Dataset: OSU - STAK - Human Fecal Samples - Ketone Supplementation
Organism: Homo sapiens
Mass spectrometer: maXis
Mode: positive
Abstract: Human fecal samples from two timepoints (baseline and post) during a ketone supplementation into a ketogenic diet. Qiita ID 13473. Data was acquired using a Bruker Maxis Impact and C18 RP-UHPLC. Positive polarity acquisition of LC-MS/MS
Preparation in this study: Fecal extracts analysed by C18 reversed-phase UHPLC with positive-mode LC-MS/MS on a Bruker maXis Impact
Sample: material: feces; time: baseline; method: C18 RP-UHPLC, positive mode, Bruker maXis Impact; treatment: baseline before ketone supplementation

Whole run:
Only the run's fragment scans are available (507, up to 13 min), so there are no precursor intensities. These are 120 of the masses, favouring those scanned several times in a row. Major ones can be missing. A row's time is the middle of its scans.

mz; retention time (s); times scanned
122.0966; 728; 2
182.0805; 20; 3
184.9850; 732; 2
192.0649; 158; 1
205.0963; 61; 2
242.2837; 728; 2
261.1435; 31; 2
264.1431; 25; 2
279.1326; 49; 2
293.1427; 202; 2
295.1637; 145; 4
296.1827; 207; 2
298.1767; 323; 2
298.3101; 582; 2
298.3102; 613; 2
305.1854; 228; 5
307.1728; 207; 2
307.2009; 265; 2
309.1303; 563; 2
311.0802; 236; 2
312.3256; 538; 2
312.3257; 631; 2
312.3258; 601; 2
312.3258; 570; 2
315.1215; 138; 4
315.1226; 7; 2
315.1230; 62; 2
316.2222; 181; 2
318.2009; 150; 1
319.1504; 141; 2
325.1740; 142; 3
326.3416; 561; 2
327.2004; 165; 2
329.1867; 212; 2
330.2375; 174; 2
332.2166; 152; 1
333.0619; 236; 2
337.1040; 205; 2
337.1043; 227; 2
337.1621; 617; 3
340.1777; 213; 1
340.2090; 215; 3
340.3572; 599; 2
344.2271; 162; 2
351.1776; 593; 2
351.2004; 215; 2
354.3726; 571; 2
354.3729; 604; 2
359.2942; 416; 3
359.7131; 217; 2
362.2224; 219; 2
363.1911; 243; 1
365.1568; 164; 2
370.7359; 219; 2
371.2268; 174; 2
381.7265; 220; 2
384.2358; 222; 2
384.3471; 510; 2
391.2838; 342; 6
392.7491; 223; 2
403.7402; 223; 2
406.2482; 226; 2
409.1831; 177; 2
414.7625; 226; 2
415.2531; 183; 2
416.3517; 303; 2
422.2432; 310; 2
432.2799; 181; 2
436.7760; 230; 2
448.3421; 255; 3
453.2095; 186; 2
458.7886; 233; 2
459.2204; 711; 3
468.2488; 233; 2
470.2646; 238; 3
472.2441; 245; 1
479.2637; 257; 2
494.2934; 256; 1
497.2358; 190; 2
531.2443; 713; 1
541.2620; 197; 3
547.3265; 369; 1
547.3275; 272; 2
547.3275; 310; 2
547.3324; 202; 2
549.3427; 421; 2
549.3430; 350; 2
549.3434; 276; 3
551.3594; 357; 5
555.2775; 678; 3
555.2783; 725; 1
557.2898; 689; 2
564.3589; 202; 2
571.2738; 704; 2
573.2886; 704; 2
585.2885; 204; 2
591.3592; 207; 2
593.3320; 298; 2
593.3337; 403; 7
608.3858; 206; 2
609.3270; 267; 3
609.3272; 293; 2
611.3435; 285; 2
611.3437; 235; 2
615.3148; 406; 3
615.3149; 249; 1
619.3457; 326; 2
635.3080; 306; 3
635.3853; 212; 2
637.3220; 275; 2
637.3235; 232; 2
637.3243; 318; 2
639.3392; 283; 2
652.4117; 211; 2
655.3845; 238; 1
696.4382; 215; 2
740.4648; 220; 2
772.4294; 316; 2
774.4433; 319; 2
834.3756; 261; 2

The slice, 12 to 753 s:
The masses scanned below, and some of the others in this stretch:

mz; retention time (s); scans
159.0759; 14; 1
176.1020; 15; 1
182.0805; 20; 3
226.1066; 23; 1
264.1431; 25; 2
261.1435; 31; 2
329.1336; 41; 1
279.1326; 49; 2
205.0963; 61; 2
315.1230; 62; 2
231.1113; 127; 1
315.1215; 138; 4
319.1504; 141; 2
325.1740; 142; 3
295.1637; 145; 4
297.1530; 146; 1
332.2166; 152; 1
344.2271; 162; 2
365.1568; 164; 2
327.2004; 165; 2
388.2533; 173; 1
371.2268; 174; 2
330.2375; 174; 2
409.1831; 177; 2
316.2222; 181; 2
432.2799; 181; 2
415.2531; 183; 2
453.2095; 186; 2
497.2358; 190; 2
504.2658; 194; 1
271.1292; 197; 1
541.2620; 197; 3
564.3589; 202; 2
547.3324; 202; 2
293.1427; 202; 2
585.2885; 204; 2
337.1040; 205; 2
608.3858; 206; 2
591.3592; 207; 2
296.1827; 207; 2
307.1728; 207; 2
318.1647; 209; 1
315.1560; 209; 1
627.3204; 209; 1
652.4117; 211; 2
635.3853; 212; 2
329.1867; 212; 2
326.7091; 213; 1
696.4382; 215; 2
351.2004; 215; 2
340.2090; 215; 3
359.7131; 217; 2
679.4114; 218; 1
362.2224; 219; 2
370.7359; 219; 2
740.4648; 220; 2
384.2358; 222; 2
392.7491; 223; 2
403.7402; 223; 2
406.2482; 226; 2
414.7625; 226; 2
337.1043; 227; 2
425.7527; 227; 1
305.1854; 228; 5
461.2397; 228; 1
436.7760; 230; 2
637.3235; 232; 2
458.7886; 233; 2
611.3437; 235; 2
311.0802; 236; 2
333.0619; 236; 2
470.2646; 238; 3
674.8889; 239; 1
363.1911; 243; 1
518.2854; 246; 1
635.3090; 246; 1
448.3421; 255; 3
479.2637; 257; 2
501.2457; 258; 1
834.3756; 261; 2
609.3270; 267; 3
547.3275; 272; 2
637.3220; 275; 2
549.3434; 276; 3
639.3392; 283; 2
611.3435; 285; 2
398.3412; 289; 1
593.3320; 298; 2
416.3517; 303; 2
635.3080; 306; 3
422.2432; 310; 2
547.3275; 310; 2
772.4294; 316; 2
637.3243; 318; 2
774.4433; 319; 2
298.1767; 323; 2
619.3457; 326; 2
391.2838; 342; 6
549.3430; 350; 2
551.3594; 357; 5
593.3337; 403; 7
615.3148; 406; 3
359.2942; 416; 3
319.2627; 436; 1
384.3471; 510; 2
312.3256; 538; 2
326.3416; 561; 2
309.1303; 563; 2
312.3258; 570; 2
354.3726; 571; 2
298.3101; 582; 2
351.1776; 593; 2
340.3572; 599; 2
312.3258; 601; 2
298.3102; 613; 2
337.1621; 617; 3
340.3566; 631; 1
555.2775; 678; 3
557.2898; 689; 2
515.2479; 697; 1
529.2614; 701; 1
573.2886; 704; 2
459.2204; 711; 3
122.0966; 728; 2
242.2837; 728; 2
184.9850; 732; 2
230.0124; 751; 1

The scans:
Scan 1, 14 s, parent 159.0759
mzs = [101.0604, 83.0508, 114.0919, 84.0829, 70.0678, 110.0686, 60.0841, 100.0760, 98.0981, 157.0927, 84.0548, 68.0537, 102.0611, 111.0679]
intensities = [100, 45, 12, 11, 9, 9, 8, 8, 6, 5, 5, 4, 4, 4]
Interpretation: Ion C6H11N2O3+, likely [M+H]+ of C6H10N2O3; structure open. (p = 0.75)

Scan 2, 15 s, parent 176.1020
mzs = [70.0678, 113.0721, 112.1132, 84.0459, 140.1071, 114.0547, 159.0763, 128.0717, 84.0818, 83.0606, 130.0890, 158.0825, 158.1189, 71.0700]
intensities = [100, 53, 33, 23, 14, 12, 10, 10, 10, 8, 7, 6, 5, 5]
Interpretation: Appears at about the same time as scan 1, and together they fit one molecule, C6H10N2O3, as [M+H]+ there and [M+NH4]+ here. The ion is then C6H14N3O3+.

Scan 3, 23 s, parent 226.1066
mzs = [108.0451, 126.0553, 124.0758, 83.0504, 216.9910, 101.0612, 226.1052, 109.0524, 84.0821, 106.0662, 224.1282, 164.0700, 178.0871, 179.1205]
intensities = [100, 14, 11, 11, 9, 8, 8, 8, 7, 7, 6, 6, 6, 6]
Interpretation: Ion C11H16NO4+, likely [M+H]+ of C11H15NO4; structure open. A better scan would help confirm this. (p = 0.75).
Possible structures for C11H15NO4 [M+H]+ (probability): 0.06 N-[4-(2,3-dihydroxypropoxy)phenyl]acetamide, CC(=O)Nc1ccc(OCC(O)CO)cc1; 0.06 O=c1ccc(CC2CC(O)C(CO)O2)c[nH]1; 0.04 CCOc1ccc(NC(=O)C(O)CO)cc1 (in silico); 0.84 other

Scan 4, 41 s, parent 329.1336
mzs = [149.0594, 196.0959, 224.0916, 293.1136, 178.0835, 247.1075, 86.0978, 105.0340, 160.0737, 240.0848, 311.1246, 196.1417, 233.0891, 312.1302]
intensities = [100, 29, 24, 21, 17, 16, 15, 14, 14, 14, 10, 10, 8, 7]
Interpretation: Ion C14H21N2O7+, likely [M+H]+ of C14H20N2O7; structure open. A better scan would help confirm this. (p = 0.83)

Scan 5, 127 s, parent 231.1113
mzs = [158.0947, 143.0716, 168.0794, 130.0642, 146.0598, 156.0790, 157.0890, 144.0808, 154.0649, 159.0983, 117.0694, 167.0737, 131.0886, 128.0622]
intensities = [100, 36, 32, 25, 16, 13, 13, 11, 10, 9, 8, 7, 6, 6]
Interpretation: Best ion formula, uncertain: C13H15N2O2+. A better scan would help confirm this.

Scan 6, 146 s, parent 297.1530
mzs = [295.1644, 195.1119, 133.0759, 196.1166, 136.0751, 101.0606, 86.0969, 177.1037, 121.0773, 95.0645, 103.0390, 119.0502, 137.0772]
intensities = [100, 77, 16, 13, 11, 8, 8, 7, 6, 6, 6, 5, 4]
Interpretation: Best ion formula, uncertain: C12H25O8+. This ion alone may not settle the call. Much of the strong signal is not assigned to this ion.

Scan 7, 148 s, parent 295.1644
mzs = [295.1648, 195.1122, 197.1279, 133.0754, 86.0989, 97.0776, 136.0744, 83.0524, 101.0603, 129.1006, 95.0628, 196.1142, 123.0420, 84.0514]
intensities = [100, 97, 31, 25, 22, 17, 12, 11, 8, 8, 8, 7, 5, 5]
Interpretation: Likely H-Tyr-Leu-OH, CC(C)CC(NC(=O)C(N)Cc1ccc(O)cc1)C(=O)O or a close isomer (C15H22N2O4, [M+H]+). (p = 0.86). Likely class: Carboxylic acids and derivatives. A better scan would help confirm this.
Possible structures for C15H22N2O4 [M+H]+ (probability): 0.33 H-Tyr-Leu-OH, CC(C)CC(NC(=O)C(N)Cc1ccc(O)cc1)C(=O)O; 0.08 H-Tyr-Ile-OH, CCC(C)C(NC(=O)C(N)Cc1ccc(O)cc1)C(=O)O; 0.59 other

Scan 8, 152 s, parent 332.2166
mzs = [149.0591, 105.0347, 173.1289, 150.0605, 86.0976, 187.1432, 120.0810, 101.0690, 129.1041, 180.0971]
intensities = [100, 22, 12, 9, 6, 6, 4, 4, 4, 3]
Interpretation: Ion C15H30N3O5+, likely [M+H]+ of C15H29N3O5; structure open. A better scan would help confirm this. (p = 0.90).
Possible structures for C15H29N3O5 [M+H]+ (probability): 0.07 Thr-Val-Ile, CCC(C)C(NC(=O)C(NC(=O)C(N)C(C)O)C(C)C)C(=O)O; 0.03 Thr-Val-Leu, CC(C)CC(NC(=O)C(NC(=O)C(N)C(C)O)C(C)C)C(=O)O; 0.90 other

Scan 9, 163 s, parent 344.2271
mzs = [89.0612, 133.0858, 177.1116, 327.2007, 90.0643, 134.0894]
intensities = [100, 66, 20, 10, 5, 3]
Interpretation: Fragment formulas: 327.2007 C14H31O8+, 177.1116 C8H17O4+, 133.0858 C6H13O3+. [M+NH4]+ of C14H30O8: heptaethylene glycol, OCCOCCOCCOCCOCCOCCOCCO.

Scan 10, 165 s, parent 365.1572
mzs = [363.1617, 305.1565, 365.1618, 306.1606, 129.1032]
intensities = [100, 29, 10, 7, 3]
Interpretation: Comes out with scan 9, and together they fit one molecule, C14H30O8, as [M+NH4]+ there and [M+K]+ here. So this ion is probably C14H30KO8+.

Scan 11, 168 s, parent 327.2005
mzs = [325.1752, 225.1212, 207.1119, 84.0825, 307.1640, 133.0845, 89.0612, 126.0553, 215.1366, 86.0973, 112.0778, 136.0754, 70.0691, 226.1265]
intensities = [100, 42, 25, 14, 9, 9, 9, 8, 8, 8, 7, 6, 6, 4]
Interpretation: Comes out with scan 9, and together they fit one molecule, C14H30O8, as [M+NH4]+ there and [M+H]+ here. From this scan alone: By mass alone: 126.0553 C6H8NO2+, 86.0973 C5H12N+.

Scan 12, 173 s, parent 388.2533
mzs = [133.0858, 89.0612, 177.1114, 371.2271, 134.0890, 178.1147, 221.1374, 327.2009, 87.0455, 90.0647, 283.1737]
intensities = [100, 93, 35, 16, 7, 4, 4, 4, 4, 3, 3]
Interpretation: Assigned product ions: 371.2271 C16H35O9+, 177.1114 C8H17O4+, 133.0858 C6H13O3+. [M+NH4]+ of C16H34O9, probably Octaethylene glycol, OCCOCCOCCOCCOCCOCCOCCOCCO. (p = 0.89). Likely class: Organooxygen compounds.
Possible structures for C16H34O9 [M+NH4]+ (probability): 0.89 Octaethylene glycol, OCCOCCOCCOCCOCCOCCOCCOCCO; 0.11 other

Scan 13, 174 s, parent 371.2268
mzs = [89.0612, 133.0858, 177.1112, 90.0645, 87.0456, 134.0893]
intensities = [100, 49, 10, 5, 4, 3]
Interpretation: Comes out with scan 12, and together they fit one molecule, C16H34O9, as [M+NH4]+ there and [M+H]+ here. The ion is then C16H35O9+.

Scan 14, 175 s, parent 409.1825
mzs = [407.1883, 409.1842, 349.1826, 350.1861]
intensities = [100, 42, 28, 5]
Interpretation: Appears at about the same time as scan 12, and together they fit one molecule, C16H34O9, as [M+NH4]+ there and [M+K]+ here. That would make the ion C16H34KO9+.

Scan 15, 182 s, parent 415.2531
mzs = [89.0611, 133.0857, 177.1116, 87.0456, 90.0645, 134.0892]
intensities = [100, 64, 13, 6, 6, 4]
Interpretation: Ion formula C18H39O10+; adduct and structure open. A better scan would help confirm this.

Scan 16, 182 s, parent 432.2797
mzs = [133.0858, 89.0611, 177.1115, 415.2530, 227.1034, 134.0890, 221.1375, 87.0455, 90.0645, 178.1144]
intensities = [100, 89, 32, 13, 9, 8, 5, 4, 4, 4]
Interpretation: Assigned product ions: 415.2530 C18H39O10+, 177.1115 C8H17O4+, 133.0858 C6H13O3+. [M+NH4]+ of C18H38O10, probably Nonaethylene glycol, OCCOCCOCCOCCOCCOCCOCCOCCOCCO. (p = 0.87). Likely class: Organooxygen compounds.
Possible structures for C18H38O10 [M+NH4]+ (probability): 0.87 Nonaethylene glycol, OCCOCCOCCOCCOCCOCCOCCOCCOCCO; 0.13 other

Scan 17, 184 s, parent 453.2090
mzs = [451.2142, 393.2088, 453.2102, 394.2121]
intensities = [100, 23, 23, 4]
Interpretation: Comes out with scan 16, and the two masses fit one molecule, C18H38O10, as [M+NH4]+ there and [M+K]+ here. The ion is then C18H38KO10+.

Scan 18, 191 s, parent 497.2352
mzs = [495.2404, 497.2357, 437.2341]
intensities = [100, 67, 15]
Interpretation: Best ion formula, uncertain: C20H42KO11+. This ion alone may not settle the call.

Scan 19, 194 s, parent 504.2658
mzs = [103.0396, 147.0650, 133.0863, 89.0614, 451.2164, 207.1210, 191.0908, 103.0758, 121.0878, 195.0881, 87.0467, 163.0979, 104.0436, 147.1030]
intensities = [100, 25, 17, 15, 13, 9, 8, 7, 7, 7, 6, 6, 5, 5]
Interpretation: By mass alone: 133.0863 C6H13O3+, 103.0758 C5H11O2+, 103.0396 C4H7O3+. Commonly read as 133.0863 (polyethylene glycol unit), though other structures fit.

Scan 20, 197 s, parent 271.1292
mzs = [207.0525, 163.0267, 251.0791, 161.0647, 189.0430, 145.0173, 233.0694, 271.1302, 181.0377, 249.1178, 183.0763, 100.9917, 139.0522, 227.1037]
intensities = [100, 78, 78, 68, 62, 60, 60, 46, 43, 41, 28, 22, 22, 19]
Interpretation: Probably not a sample metabolite as such: calcium adduct ion, CaC9H24N2O3Na+. (p = 0.55)

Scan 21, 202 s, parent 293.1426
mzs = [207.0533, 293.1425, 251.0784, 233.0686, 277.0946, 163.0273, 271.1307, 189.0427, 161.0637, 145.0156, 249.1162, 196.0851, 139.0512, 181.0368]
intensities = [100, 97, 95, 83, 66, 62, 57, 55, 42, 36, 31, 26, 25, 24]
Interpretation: Probably not a sample metabolite as such: calcium adduct ion, CaC15H25O3+. (p = 0.55)

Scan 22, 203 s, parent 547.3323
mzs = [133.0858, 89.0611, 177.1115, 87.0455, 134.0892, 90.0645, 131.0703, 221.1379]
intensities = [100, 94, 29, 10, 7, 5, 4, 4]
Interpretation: Peaks explained: 177.1115 C8H17O4+, 133.0858 C6H13O3+. [M+H]+ of C24H50O13, probably dodecaethylene glycol, OCCOCCOCCOCCOCCOCCOCCOCCOCCOCCOCCOCCO. (p = 0.83). Likely class: Organooxygen compounds.
Possible structures for C24H50O13 [M+H]+ (probability): 0.83 dodecaethylene glycol, OCCOCCOCCOCCOCCOCCOCCOCCOCCOCCOCCOCCO; 0.17 other

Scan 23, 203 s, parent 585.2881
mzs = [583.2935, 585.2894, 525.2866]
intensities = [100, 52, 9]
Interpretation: Comes out with scan 22, and together they fit one molecule, C24H50O13, as [M+H]+ there and [M+K]+ here. That would make the ion C24H50KO13+.

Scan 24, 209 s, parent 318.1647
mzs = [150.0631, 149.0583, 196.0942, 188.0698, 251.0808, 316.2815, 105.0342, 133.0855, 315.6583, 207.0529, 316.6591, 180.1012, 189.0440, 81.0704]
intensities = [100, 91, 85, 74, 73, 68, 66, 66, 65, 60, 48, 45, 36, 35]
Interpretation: Best ion formula, uncertain: C13H24N3O6+. The call may need more than this one scan. (p = 0.72)

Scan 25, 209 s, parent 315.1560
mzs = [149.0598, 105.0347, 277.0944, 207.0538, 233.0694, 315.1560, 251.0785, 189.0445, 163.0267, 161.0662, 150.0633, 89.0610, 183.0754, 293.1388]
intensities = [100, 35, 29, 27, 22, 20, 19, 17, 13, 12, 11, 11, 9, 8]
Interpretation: Best ion formula, uncertain: C17H24NaO4+.

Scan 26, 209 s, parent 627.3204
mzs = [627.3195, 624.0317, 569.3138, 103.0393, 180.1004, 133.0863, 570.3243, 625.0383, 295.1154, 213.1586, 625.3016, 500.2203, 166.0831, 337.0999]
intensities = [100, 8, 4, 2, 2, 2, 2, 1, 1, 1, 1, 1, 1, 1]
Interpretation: By mass alone: 133.0863 C6H13O3+, 103.0393 C4H7O3+. Commonly read as 133.0863 (polyethylene glycol unit), though other structures fit.

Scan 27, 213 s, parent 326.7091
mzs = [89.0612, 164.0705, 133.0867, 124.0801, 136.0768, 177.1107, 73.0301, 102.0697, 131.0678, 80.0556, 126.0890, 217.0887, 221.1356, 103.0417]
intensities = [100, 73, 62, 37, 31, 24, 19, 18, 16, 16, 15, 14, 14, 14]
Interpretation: Unknown.

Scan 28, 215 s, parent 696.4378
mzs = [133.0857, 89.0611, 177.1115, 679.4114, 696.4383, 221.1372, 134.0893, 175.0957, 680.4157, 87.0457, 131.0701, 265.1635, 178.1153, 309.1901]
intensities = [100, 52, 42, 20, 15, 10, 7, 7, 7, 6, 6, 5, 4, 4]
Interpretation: Assigned ions: 679.4114 C30H63O16+, 221.1372 C10H21O5+, 177.1115 C8H17O4+, 175.0957 C8H15O4+, 133.0857 C6H13O3+, 131.0701 C6H11O3+. [M+NH4]+ of C30H62O16, probably HO-PEG15-OH, OCCOCCOCCOCCOCCOCCOCCOCCOCCOCCOCCOCCOCCOCCOCCO. (p = 0.76). Likely class: Organooxygen compounds.
Possible structures for C30H62O16 [M+NH4]+ (probability): 0.76 HO-PEG15-OH, OCCOCCOCCOCCOCCOCCOCCOCCOCCOCCOCCOCCOCCOCCOCCO; 0.24 other

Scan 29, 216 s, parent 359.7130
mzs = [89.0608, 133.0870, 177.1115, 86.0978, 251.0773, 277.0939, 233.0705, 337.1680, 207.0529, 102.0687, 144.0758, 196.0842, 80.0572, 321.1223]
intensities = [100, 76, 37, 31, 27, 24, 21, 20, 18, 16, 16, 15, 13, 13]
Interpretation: By mass alone: 144.0758 C5H10N3O2+.

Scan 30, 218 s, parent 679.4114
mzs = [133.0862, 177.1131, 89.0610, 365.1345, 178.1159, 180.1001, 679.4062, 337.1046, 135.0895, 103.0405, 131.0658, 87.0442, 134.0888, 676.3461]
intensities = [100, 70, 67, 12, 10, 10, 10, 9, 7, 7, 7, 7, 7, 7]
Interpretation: Comes out with scan 28, and the two masses fit one molecule, C30H62O16, as [M+NH4]+ there and [M+H]+ here. So this ion is probably C30H63O16+.

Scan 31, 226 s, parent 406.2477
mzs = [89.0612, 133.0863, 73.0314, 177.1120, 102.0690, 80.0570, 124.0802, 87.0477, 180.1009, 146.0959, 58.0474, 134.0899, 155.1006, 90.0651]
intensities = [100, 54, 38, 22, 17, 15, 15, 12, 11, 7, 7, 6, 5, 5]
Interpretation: By mass alone: 146.0959 C10H12N+, 133.0863 C6H13O3+. Commonly read as 133.0863 (polyethylene glycol unit), though other structures fit.

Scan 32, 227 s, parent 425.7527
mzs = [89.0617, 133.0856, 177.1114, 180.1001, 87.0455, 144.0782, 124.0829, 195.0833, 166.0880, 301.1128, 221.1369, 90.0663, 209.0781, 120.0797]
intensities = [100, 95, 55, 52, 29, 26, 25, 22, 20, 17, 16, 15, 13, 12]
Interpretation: By mass alone: 120.0797 C8H10N+.

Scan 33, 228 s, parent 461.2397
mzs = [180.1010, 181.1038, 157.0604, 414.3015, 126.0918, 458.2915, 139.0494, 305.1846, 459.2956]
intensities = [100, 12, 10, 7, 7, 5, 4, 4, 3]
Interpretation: By mass alone: 157.0604 C6H9N2O3+, 126.0918 C7H12NO+.

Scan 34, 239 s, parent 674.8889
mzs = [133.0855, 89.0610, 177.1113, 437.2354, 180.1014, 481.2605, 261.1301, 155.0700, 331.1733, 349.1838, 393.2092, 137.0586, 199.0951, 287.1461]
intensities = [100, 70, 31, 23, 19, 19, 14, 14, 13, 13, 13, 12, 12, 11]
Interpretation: No annotation.

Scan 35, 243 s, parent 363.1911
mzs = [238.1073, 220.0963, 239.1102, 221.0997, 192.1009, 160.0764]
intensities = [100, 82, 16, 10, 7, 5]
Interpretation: Peaks explained: 238.1073 C12H16NO4+, 220.0963 C12H14NO3+, 192.1009 C11H14NO2+. Best ion formula, uncertain: C19H27N2O5+. (p = 0.73)

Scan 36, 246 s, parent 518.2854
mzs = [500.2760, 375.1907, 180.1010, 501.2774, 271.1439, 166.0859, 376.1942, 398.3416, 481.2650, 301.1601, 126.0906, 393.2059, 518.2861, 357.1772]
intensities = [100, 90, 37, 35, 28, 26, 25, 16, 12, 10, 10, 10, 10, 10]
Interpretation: Mass differences fit H2O to 500.2760.

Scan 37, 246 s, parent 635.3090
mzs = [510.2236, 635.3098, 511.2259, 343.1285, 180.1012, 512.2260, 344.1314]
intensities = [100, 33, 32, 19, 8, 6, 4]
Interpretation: Ion C34H43N4O8+, likely [M+H]+ of C34H42N4O8; structure open. A better scan would help confirm this. (p = 0.73)

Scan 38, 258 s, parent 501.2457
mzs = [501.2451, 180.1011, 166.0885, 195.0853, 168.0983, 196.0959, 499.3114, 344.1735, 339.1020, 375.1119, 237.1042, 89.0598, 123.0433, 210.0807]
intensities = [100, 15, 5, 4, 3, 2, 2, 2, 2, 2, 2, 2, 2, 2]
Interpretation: Ion formula C26H38NaO8+; adduct and structure open. This ion alone may not settle the call.

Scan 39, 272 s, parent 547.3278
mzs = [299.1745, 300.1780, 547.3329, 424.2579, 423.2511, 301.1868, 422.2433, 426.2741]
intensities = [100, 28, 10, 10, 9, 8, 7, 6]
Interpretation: Fragment formulas: 426.2741 C25H36N3O3+, 424.2579 C25H34N3O3+, 423.2511 C27H35O4+, 422.2433 C25H32N3O3+, 301.1868 C13H25N4O4+, 299.1745 C18H23N2O2+. Ion C32H43N4O4+, likely [M+H]+ of C32H42N4O4; structure open. (p = 0.80)

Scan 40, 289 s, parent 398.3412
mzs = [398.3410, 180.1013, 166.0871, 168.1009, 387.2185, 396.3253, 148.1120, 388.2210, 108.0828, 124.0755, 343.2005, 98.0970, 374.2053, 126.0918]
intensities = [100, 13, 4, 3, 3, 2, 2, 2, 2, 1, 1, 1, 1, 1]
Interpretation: Best ion formula, uncertain: C27H44NO+. A better scan would help confirm this.

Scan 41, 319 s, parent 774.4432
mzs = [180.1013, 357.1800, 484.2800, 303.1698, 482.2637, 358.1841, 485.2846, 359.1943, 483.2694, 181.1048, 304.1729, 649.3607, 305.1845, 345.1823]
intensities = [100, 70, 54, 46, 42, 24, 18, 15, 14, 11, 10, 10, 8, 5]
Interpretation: Fragment formulas: 357.1800 C20H25N2O4+, 180.1013 C10H14NO2+. Best ion formula, uncertain: C43H60N5O8+. (p = 0.60)

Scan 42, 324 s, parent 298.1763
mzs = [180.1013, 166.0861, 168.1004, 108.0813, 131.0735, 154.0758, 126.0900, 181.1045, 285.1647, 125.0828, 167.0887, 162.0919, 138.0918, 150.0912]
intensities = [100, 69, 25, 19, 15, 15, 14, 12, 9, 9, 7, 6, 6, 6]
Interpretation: By mass alone: 138.0918 C8H12NO+, 108.0813 C7H10N+.

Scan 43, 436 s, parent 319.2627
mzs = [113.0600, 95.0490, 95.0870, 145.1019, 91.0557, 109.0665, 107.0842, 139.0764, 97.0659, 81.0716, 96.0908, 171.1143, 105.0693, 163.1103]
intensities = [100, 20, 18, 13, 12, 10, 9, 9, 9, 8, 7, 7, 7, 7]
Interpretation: Best ion formula, uncertain: C21H35O2+. The call may need more than this one scan. (p = 0.70)

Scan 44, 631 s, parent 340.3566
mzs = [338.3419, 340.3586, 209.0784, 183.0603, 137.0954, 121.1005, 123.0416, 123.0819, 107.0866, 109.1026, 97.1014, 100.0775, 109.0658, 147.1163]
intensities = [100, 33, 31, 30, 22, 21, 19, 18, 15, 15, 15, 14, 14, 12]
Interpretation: Assigned ions: 121.1005 C9H13+, 97.1014 C7H13+. Best ion formula, uncertain: C22H46NO+.

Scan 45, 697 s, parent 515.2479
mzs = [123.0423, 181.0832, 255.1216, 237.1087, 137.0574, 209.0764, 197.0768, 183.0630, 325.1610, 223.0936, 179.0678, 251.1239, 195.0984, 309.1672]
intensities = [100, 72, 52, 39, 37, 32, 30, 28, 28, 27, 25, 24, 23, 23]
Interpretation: Best ion formula, uncertain: C21H35N6O9+. The call may need more than this one scan. (p = 0.55)

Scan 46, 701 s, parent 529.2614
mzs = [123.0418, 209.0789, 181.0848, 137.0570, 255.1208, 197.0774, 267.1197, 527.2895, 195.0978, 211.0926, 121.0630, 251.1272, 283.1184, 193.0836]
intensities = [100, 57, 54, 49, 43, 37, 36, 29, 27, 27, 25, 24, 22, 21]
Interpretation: Ranked ion formulas (unconfirmed): C24H42NaO11+, score 0.21.

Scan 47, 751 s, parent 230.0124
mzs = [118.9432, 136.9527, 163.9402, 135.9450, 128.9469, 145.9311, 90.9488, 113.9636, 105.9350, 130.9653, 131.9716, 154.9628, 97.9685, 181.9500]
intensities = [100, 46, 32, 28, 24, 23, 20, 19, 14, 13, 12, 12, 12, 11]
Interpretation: Likely inorganic or metal-containing ion. (p = 0.65)

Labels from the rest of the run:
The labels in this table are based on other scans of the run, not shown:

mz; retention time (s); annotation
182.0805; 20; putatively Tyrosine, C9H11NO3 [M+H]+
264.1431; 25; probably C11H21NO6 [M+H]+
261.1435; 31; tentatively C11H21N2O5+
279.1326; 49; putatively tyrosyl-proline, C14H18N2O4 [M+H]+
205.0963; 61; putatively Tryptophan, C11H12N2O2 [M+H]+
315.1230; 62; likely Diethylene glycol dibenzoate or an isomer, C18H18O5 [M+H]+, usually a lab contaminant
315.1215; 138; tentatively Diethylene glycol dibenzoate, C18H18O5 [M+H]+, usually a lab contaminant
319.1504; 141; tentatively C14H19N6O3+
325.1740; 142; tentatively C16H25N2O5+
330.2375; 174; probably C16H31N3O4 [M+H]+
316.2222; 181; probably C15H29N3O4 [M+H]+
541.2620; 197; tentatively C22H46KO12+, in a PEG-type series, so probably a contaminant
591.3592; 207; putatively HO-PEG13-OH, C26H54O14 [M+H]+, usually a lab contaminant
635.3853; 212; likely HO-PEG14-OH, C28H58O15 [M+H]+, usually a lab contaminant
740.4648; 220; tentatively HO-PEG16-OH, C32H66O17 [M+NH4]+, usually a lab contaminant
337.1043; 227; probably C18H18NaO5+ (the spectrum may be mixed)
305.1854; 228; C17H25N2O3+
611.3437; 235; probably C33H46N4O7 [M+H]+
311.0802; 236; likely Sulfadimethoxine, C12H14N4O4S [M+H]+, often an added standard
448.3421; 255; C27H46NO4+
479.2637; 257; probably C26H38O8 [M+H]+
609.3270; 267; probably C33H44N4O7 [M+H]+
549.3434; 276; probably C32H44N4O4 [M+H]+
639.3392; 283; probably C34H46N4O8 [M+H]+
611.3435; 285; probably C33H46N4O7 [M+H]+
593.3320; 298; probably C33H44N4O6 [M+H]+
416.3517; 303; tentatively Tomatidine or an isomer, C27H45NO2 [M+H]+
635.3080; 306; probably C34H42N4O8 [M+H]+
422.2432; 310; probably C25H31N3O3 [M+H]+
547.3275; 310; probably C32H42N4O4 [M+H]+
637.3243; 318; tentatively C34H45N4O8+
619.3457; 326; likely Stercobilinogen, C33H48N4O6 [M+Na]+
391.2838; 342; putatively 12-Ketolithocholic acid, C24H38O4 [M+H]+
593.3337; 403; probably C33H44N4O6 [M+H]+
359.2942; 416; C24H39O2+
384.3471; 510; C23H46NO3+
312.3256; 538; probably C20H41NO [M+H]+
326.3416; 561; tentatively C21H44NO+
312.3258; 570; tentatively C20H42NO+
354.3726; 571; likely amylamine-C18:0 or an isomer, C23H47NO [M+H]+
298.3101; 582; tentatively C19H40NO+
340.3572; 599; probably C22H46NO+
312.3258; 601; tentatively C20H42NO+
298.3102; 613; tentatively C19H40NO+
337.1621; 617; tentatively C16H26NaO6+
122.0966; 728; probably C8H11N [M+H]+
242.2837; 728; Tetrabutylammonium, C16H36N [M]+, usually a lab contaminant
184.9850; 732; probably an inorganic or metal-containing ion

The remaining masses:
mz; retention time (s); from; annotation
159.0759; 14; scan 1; probably C6H10N2O3 [M+H]+
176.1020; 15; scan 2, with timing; probably [M+NH4]+ of the molecule that gives 159.0759 (C6H10N2O3)
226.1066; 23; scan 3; probably C11H15NO4 [M+H]+
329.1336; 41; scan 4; probably C14H20N2O7 [M+H]+
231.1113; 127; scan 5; tentatively C13H15N2O2+
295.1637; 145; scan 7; likely H-Tyr-Leu-OH or an isomer, C15H22N2O4 [M+H]+
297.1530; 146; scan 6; tentatively C12H25O8+ (the spectrum may be mixed)
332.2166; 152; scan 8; probably C15H29N3O5 [M+H]+
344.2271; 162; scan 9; likely heptaethylene glycol, C14H30O8 [M+NH4]+, usually a lab contaminant
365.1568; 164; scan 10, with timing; probably [M+K]+ of the molecule that gives 344.2271 (likely heptaethylene glycol), usually a lab contaminant
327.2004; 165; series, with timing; probably [M+H]+ of the molecule that gives 344.2271 (likely heptaethylene glycol), usually a lab contaminant
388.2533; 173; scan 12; likely Octaethylene glycol, C16H34O9 [M+NH4]+, usually a lab contaminant
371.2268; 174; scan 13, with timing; probably [M+H]+ of the molecule that gives 388.2533 (likely Octaethylene glycol), usually a lab contaminant
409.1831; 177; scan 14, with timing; probably [M+K]+ of the molecule that gives 388.2533 (likely Octaethylene glycol), usually a lab contaminant
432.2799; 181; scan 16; likely Nonaethylene glycol, C18H38O10 [M+NH4]+, usually a lab contaminant
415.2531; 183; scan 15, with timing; probably [M+H]+ of the molecule that gives 432.2799 (likely Nonaethylene glycol), usually a lab contaminant
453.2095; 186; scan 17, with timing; probably [M+K]+ of the molecule that gives 432.2799 (likely Nonaethylene glycol), usually a lab contaminant
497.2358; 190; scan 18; tentatively C20H42KO11+, in a PEG-type series, so probably a contaminant
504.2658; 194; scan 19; unknown
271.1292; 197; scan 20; probably a calcium adduct ion, in a PEG-type series, so probably a contaminant
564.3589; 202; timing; probably [M+NH4]+ of the molecule that gives 547.3324 (likely dodecaethylene glycol), usually a lab contaminant
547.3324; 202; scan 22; likely dodecaethylene glycol, C24H50O13 [M+H]+, usually a lab contaminant
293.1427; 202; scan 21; probably a calcium adduct ion, in a PEG-type series, so probably a contaminant
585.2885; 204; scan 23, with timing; probably [M+K]+ of the molecule that gives 547.3324 (likely dodecaethylene glycol), usually a lab contaminant
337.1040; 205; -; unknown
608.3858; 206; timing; probably [M+NH4]+ of the molecule that gives 591.3592 (putatively HO-PEG13-OH), usually a lab contaminant
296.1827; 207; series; probably a PEG-type polymer or detergent, in a series with steps of C2H4O
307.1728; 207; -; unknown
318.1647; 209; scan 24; tentatively C13H24N3O6+
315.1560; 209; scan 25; tentatively C17H24NaO4+, in a PEG-type series, so probably a contaminant
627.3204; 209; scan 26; unknown
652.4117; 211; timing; probably [M+NH4]+ of the molecule that gives 635.3853 (likely HO-PEG14-OH), usually a lab contaminant
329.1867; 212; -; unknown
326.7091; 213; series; probably a PEG-type polymer or detergent, in a series with steps of C2H4O
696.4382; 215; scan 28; likely HO-PEG15-OH, C30H62O16 [M+NH4]+, usually a lab contaminant
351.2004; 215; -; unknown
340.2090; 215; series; probably a PEG-type polymer or detergent, in a series with steps of C2H4O
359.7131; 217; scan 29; unknown
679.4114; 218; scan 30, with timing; probably [M+H]+ of the molecule that gives 696.4382 (likely HO-PEG15-OH), usually a lab contaminant
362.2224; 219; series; probably a PEG-type polymer or detergent, in a series with steps of C2H4O
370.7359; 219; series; probably a PEG-type polymer or detergent, in a series with steps of C2H4O
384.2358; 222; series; probably a PEG-type polymer or detergent, in a series with steps of C2H4O
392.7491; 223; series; probably a PEG-type polymer or detergent, in a series with steps of C2H4O
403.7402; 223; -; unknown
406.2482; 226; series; probably a PEG-type polymer or detergent, in a series with steps of C2H4O
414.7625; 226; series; probably a PEG-type polymer or detergent, in a series with steps of C2H4O
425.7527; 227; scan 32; unknown
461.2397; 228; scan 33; unknown
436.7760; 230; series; probably a PEG-type polymer or detergent, in a series with steps of C2H4O
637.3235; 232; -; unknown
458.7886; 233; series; probably a PEG-type polymer or detergent, in a series with steps of C2H4O
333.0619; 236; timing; probably [M+Na]+ of the molecule that gives 311.0802 (likely Sulfadimethoxine), often an added standard
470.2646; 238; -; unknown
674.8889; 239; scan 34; unknown
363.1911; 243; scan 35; tentatively C19H27N2O5+
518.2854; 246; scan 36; unknown
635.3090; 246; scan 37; probably C34H42N4O8 [M+H]+
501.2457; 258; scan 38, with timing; probably [M+Na]+ of the molecule that gives 479.2637 (C26H38O8)
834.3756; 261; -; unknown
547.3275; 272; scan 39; probably C32H42N4O4 [M+H]+
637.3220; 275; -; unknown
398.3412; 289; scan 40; tentatively C27H44NO+
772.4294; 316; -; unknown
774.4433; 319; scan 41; tentatively C43H60N5O8+
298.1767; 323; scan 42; unknown
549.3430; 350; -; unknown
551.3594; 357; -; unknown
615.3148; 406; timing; probably [M+Na]+ of the molecule that gives 593.3337 (C33H44N4O6)
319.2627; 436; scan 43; tentatively C21H35O2+
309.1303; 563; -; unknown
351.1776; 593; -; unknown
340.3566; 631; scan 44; tentatively C22H46NO+
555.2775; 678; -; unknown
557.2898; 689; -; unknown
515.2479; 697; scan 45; tentatively C21H35N6O9+
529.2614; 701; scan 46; unknown
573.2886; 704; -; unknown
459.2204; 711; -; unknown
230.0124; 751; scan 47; probably an inorganic or metal-containing ion

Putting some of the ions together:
- At 14 s, 2 masses probably come from one molecule, C6H10N2O3: 159.0759 [M+H]+ and 176.1020 [M+NH4]+.
- At 162 s, 3 masses probably come from one molecule, likely heptaethylene glycol (C14H30O8), usually a lab contaminant: 344.2271 [M+NH4]+, 327.2004 [M+H]+ and 365.1568 [M+K]+.
- At 173 s, 3 masses probably come from one molecule, likely Octaethylene glycol (C16H34O9), usually a lab contaminant: 388.2533 [M+NH4]+, 371.2268 [M+H]+ and 409.1831 [M+K]+.
- At 181 s, 3 masses probably come from one molecule, likely Nonaethylene glycol (C18H38O10), usually a lab contaminant: 432.2799 [M+NH4]+, 415.2531 [M+H]+ and 453.2095 [M+K]+.
- At 202 s, 3 masses probably come from one molecule, likely dodecaethylene glycol (C24H50O13), usually a lab contaminant: 547.3324 [M+H]+, 564.3589 [M+NH4]+ and 585.2885 [M+K]+.
- At 207 s, 2 masses probably come from one molecule, putatively HO-PEG13-OH (C26H54O14), usually a lab contaminant: 591.3592 [M+H]+ and 608.3858 [M+NH4]+.
- At 212 s, 2 masses probably come from one molecule, likely HO-PEG14-OH (C28H58O15), usually a lab contaminant: 635.3853 [M+H]+ and 652.4117 [M+NH4]+.
- At 215 s, 2 masses probably come from one molecule, likely HO-PEG15-OH (C30H62O16), usually a lab contaminant: 696.4382 [M+NH4]+ and 679.4114 [M+H]+.
- At 236 s, 2 masses probably come from one molecule, likely Sulfadimethoxine (C12H14N4O4S), often an added standard: 311.0802 [M+H]+ and 333.0619 [M+Na]+.
- At 257 s, 2 masses probably come from one molecule, C26H38O8: 479.2637 [M+H]+ and 501.2457 [M+Na]+.
- At 403 s, 2 masses probably come from one molecule, C33H44N4O6: 593.3337 [M+H]+ and 615.3148 [M+Na]+.